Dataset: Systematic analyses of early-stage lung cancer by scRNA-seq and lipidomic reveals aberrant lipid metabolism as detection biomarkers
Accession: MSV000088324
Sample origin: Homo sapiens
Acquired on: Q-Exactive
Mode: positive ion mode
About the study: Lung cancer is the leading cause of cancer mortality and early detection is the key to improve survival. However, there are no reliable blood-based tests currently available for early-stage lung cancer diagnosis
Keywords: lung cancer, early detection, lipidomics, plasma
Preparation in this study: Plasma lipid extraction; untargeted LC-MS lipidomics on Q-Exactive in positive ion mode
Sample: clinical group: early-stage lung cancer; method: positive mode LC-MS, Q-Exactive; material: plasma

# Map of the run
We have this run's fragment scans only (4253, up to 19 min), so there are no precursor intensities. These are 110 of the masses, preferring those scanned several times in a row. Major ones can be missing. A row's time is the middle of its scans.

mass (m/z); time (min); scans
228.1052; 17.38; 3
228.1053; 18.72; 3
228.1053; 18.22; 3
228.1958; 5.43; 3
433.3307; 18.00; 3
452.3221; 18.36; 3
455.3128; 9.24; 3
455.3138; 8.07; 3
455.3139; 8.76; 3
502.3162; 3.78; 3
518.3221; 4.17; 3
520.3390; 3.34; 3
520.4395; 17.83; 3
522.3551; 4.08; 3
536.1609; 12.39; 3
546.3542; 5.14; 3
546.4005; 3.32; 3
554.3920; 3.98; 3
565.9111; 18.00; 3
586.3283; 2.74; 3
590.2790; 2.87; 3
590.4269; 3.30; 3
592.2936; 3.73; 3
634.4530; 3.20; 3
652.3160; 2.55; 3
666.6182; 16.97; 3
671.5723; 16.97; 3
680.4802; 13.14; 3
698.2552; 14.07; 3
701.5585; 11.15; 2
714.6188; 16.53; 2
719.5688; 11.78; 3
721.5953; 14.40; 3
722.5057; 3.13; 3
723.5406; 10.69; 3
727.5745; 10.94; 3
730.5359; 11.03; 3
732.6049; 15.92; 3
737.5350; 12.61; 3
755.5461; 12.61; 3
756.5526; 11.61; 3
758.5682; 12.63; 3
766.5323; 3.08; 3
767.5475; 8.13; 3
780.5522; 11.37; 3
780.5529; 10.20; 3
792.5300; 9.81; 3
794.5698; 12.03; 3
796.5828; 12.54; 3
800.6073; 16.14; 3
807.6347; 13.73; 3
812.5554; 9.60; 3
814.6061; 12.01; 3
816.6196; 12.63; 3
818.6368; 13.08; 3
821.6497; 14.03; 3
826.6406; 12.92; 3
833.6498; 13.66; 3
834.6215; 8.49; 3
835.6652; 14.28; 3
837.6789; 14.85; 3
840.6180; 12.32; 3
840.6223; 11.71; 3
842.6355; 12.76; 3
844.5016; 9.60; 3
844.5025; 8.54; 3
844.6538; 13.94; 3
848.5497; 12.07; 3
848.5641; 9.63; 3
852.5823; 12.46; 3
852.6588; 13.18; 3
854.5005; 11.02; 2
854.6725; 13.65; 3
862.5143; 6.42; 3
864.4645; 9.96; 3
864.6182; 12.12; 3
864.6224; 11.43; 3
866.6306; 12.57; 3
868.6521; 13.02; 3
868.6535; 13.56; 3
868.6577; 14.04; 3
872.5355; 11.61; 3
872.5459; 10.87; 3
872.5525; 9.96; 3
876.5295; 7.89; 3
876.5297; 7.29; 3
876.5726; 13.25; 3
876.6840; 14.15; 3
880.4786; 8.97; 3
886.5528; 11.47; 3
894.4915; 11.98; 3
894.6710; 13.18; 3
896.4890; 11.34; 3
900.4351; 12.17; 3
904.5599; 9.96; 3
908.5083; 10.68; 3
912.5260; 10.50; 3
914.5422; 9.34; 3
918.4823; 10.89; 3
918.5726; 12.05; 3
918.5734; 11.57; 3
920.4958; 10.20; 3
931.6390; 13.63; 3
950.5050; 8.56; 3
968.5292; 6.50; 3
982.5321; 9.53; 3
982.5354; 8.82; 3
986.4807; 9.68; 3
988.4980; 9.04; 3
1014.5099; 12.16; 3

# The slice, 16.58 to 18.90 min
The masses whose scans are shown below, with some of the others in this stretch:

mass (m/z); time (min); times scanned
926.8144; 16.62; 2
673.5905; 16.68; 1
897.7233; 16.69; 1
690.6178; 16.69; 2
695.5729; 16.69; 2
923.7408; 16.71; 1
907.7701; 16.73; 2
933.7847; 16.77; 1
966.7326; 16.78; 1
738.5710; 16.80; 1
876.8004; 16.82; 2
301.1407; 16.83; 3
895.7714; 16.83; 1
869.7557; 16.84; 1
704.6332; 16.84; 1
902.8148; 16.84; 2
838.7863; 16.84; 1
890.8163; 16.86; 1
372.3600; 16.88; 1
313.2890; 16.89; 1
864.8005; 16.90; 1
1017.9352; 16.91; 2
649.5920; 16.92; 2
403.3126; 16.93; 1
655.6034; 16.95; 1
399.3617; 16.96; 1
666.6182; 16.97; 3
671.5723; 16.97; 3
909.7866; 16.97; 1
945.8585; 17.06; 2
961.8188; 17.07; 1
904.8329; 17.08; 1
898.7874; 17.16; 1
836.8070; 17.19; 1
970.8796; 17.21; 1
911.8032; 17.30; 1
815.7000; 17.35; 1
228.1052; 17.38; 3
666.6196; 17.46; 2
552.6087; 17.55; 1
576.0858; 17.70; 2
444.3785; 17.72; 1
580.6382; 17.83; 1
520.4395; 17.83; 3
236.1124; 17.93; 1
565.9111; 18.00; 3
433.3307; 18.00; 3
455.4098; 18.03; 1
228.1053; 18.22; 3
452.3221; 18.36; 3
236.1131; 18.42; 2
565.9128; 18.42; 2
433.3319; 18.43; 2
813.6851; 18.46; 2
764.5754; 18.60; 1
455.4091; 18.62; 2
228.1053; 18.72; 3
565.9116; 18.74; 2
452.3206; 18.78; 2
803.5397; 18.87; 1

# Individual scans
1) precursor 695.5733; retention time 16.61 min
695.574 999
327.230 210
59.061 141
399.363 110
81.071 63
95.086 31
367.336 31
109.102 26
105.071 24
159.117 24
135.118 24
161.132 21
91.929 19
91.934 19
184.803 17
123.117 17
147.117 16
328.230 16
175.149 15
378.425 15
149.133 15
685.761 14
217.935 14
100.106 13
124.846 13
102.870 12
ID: Tentatively the lipid CE 20:4 (C47H76O2, [M+Na]+). (p = 0.60)

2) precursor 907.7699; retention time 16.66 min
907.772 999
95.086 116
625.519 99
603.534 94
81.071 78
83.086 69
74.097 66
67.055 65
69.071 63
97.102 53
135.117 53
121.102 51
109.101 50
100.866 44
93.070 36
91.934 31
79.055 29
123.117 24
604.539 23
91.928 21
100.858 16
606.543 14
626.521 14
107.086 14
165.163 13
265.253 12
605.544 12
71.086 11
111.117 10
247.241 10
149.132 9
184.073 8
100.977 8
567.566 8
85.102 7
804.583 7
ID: Ion C57H104NaO6+, likely [M+Na]+ of C57H104O6; structure open. (p = 0.92) Likely class: Glycerolipids.

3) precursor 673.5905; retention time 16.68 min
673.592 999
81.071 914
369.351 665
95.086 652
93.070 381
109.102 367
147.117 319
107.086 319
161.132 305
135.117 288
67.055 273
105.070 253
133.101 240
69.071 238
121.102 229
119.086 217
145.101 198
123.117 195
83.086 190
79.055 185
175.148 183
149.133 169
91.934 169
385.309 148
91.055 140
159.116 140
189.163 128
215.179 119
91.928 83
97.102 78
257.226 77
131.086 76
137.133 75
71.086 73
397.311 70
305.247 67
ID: Elutes with scan 1, and the two masses fit one molecule, C47H76O2, as [M+Na]+ there and [M+H]+ here. Fragments: 369.351 C27H45+, 147.117 C11H15+, 109.102 C8H13+, 95.086 C7H11+, 93.070 C7H9+, 81.071 C6H9+. Likely the lipid CE 20:4 (C47H76O2, [M+H]+). (p = 0.84)

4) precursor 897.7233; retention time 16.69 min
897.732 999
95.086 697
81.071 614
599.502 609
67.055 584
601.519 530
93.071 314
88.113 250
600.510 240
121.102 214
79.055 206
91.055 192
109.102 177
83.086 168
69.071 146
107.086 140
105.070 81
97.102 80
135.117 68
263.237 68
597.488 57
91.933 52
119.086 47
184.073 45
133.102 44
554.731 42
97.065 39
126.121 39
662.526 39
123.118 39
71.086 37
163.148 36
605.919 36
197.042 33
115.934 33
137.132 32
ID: Ion formula probably C55H102KO6+.

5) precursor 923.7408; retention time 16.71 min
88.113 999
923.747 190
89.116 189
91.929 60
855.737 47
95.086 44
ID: Elutes with scan 2, and the two masses fit one molecule, C57H104O6, as [M+Na]+ there and [M+K]+ here. That would make the ion C57H104KO6+.

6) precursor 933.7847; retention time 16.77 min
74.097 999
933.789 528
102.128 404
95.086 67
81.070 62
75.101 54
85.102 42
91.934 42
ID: Ion formula probably C59H106NaO6+. Some main peaks are unassigned, so the spectrum may be mixed.

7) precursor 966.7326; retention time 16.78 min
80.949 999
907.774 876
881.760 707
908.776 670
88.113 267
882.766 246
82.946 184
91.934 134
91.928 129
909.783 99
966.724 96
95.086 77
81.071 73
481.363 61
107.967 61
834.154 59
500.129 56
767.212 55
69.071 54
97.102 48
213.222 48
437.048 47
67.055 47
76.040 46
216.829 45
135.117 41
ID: Fragments with one fitting formula: 95.086 C7H11+, 88.113 C5H14N+, 81.071 C6H9+, 69.071 C5H9+.

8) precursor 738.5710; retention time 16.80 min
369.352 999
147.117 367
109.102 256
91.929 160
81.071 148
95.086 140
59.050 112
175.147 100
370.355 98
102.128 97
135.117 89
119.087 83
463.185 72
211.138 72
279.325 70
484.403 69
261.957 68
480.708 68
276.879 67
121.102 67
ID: Fragments with one fitting formula: 109.102 C8H13+, 102.128 C6H16N+, 95.086 C7H11+, 81.071 C6H9+, 59.050 C3H7O+.

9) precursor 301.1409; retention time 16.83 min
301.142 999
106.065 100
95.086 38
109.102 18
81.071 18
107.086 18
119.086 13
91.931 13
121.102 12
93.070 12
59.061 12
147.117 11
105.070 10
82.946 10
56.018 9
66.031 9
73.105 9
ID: Ion formula probably C16H22NaO4+. (p = 0.76)

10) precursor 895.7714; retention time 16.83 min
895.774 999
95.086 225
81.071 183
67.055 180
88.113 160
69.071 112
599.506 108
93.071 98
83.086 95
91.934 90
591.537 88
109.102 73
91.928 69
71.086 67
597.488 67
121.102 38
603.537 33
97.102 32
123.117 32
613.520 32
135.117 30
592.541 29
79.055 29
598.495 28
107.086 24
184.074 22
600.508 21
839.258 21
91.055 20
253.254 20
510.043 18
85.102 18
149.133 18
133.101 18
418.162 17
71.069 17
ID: Peaks explained: 95.086 C7H11+, 81.071 C6H9+. Ion formula probably C56H104NaO6+.

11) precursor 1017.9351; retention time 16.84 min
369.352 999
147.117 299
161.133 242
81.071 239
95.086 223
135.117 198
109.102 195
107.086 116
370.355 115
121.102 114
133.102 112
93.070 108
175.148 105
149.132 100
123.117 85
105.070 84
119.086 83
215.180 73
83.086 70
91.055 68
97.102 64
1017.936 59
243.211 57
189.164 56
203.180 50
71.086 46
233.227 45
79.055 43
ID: Fragments with one fitting formula: 121.102 C9H13+, 109.102 C8H13+, 107.086 C8H11+, 95.086 C7H11+, 81.071 C6H9+.

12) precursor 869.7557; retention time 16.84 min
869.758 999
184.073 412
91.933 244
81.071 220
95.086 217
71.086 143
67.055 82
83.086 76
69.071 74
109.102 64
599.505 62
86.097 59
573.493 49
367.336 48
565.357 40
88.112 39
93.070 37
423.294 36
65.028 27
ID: Fragments with one fitting formula: 95.086 C7H11+, 83.086 C6H11+, 81.071 C6H9+, 71.086 C5H11+, 67.055 C5H7+.

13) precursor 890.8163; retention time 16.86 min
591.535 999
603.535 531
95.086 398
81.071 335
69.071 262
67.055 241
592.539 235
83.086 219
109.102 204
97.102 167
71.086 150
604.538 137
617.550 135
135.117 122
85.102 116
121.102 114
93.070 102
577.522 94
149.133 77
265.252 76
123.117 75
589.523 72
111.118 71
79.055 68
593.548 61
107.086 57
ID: triacylglycerol; TG 53:2; C56H104O6; [M+NH4]+.

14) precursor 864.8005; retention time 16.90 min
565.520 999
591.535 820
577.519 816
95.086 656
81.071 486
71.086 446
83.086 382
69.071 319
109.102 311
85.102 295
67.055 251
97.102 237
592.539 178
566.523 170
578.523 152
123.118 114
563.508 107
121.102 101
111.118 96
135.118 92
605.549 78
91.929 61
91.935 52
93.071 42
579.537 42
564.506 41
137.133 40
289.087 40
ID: triacylglycerol; TG 51:1; C54H102O6; [M+NH4]+. Sum composition; the individual chains are not resolved.

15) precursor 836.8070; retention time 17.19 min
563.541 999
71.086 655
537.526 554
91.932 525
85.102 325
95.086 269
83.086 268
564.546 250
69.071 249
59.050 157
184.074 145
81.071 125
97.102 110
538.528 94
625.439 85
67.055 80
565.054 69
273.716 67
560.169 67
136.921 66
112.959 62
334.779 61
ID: Ion C53H106NO5+, likely [M+NH4]+ of C53H102O5; structure open. (p = 1.00) Likely class: Glycerolipids.

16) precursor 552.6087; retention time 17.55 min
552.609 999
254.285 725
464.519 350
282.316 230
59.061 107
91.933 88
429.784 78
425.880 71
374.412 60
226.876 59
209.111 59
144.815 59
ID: Candidate ion formulas, none certain: C37H78NO+ 0.50. The first would be C37H77NO as [M+H]+.

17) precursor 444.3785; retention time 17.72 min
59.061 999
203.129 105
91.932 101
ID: Candidate ion formulas, none certain: C24H50N3O4+ 0.58. The first would be C24H49N3O4 as [M+H]+. Under C24H50N3O4+: assigned product ions: 203.129 C10H19O4+, 59.061 C2H7N2+.

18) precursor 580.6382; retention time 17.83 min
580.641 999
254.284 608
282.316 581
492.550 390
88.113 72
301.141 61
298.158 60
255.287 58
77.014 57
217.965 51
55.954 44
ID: Ion formula C39H82NO+; adduct and structure open. (p = 0.99) Likely class: Organonitrogen compounds.

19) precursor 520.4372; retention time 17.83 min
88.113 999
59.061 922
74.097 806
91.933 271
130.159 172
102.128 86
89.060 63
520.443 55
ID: Fragments with one fitting formula: 130.159 C8H20N+, 102.128 C6H16N+, 88.113 C5H14N+, 74.097 C4H12N+, 59.061 C2H7N2+.

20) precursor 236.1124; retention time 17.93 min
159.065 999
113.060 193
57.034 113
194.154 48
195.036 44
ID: [M+NH4]+ of C9H14O6; best candidate, uncertain: triacetin, CC(=O)OCC(COC(C)=O)OC(C)=O. (p = 0.54).
Possible structures for C9H14O6 [M+NH4]+ (probability):
  triacetin, CC(=O)OCC(COC(C)=O)OC(C)=O 0.54
  1,1-diacetyloxypropan-2-yl acetate, CC(=O)OC(C)C(OC(C)=O)OC(C)=O 0.04
  not listed 0.42

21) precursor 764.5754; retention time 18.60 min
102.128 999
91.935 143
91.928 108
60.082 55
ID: Fragments with one fitting formula: 102.128 C6H16N+, 60.082 C3H10N+.

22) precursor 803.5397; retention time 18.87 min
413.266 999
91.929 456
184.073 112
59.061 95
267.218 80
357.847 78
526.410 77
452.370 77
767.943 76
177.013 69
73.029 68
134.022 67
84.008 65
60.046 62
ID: Ion formula probably C48H76NaO8+. This scan alone may not settle the call. (p = 0.71)

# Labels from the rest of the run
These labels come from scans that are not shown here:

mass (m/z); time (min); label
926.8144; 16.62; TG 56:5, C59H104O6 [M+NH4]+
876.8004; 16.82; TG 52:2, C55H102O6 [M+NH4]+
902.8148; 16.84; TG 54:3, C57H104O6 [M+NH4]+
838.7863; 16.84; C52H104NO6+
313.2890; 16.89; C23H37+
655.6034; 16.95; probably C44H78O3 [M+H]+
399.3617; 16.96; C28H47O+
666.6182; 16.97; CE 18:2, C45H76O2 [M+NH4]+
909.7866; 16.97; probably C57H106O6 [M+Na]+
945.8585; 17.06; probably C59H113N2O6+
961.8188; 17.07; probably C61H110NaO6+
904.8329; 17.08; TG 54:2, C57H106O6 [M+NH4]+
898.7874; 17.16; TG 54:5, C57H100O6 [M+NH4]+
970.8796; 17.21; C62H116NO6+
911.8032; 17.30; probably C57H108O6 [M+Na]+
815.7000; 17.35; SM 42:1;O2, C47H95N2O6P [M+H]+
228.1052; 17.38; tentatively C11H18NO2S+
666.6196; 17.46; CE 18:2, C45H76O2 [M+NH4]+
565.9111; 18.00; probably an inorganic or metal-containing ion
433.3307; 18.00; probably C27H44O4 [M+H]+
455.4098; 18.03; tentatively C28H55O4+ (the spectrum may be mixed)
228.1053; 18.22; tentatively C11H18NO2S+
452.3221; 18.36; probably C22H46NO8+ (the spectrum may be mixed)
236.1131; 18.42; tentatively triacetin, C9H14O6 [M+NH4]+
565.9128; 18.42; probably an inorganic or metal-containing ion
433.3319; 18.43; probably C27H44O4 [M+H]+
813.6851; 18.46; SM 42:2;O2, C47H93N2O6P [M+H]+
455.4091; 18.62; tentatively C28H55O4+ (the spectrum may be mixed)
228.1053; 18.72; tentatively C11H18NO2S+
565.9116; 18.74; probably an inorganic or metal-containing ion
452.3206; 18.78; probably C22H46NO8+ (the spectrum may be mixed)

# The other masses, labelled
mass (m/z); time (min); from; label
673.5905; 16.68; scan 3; likely CE 20:4, C47H76O2 [M+H]+
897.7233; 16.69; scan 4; tentatively C55H102KO6+
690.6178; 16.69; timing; probably [M+NH4]+ of the molecule that gives 673.5905 (likely CE 20:4)
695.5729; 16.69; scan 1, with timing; probably [M+Na]+ of the molecule that gives 673.5905 (likely CE 20:4)
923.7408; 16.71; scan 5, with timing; probably [M+K]+ of the molecule that gives 907.7701 (C57H104O6)
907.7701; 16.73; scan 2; probably C57H104O6 [M+Na]+
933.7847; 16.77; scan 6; tentatively C59H106NaO6+ (the spectrum may be mixed)
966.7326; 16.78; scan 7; unknown
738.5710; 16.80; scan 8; unknown
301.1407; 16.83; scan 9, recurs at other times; tentatively C16H22NaO4+ (perhaps background, or a peak's tail)
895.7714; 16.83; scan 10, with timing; probably [M+Na]+ of the molecule that gives 890.8163 (TG 53:2)
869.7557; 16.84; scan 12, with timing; probably [M+Na]+ of the molecule that gives 864.8005 (TG 51:1)
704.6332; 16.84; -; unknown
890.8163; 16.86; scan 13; TG 53:2, C56H104O6 [M+NH4]+
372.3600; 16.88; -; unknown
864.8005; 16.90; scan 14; TG 51:1, C54H102O6 [M+NH4]+
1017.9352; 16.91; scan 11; unknown
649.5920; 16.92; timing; probably [M+H]+ of the molecule that gives 666.6182 (CE 18:2)
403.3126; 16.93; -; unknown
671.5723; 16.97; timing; probably [M+Na]+ of the molecule that gives 666.6182 (CE 18:2)
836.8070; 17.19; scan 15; probably C53H102O5 [M+NH4]+
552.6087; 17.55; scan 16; unknown
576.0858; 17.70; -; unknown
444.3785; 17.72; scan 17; unknown
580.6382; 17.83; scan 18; C39H82NO+
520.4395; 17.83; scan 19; unknown
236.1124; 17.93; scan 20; tentatively triacetin, C9H14O6 [M+NH4]+
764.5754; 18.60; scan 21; unknown
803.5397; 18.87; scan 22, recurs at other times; tentatively C48H76NaO8+ (perhaps background, or a peak's tail)

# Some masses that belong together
- At 16.68 min, 3 masses probably come from one molecule, likely CE 20:4 (C47H76O2): 673.5905 [M+H]+, 695.5729 [M+Na]+ and 690.6178 [M+NH4]+.
- At 16.73 min, 2 masses probably come from one molecule, C57H104O6: 907.7701 [M+Na]+ and 923.7408 [M+K]+.
- At 16.86 min, 2 masses probably come from one molecule, TG 53:2 (C56H104O6): 890.8163 [M+NH4]+ and 895.7714 [M+Na]+.
- At 16.90 min, 2 masses probably come from one molecule, TG 51:1 (C54H102O6): 864.8005 [M+NH4]+ and 869.7557 [M+Na]+.
- At 16.97 min, 3 masses probably come from one molecule, CE 18:2 (C45H76O2): 666.6182 [M+NH4]+, 649.5920 [M+H]+ and 671.5723 [M+Na]+.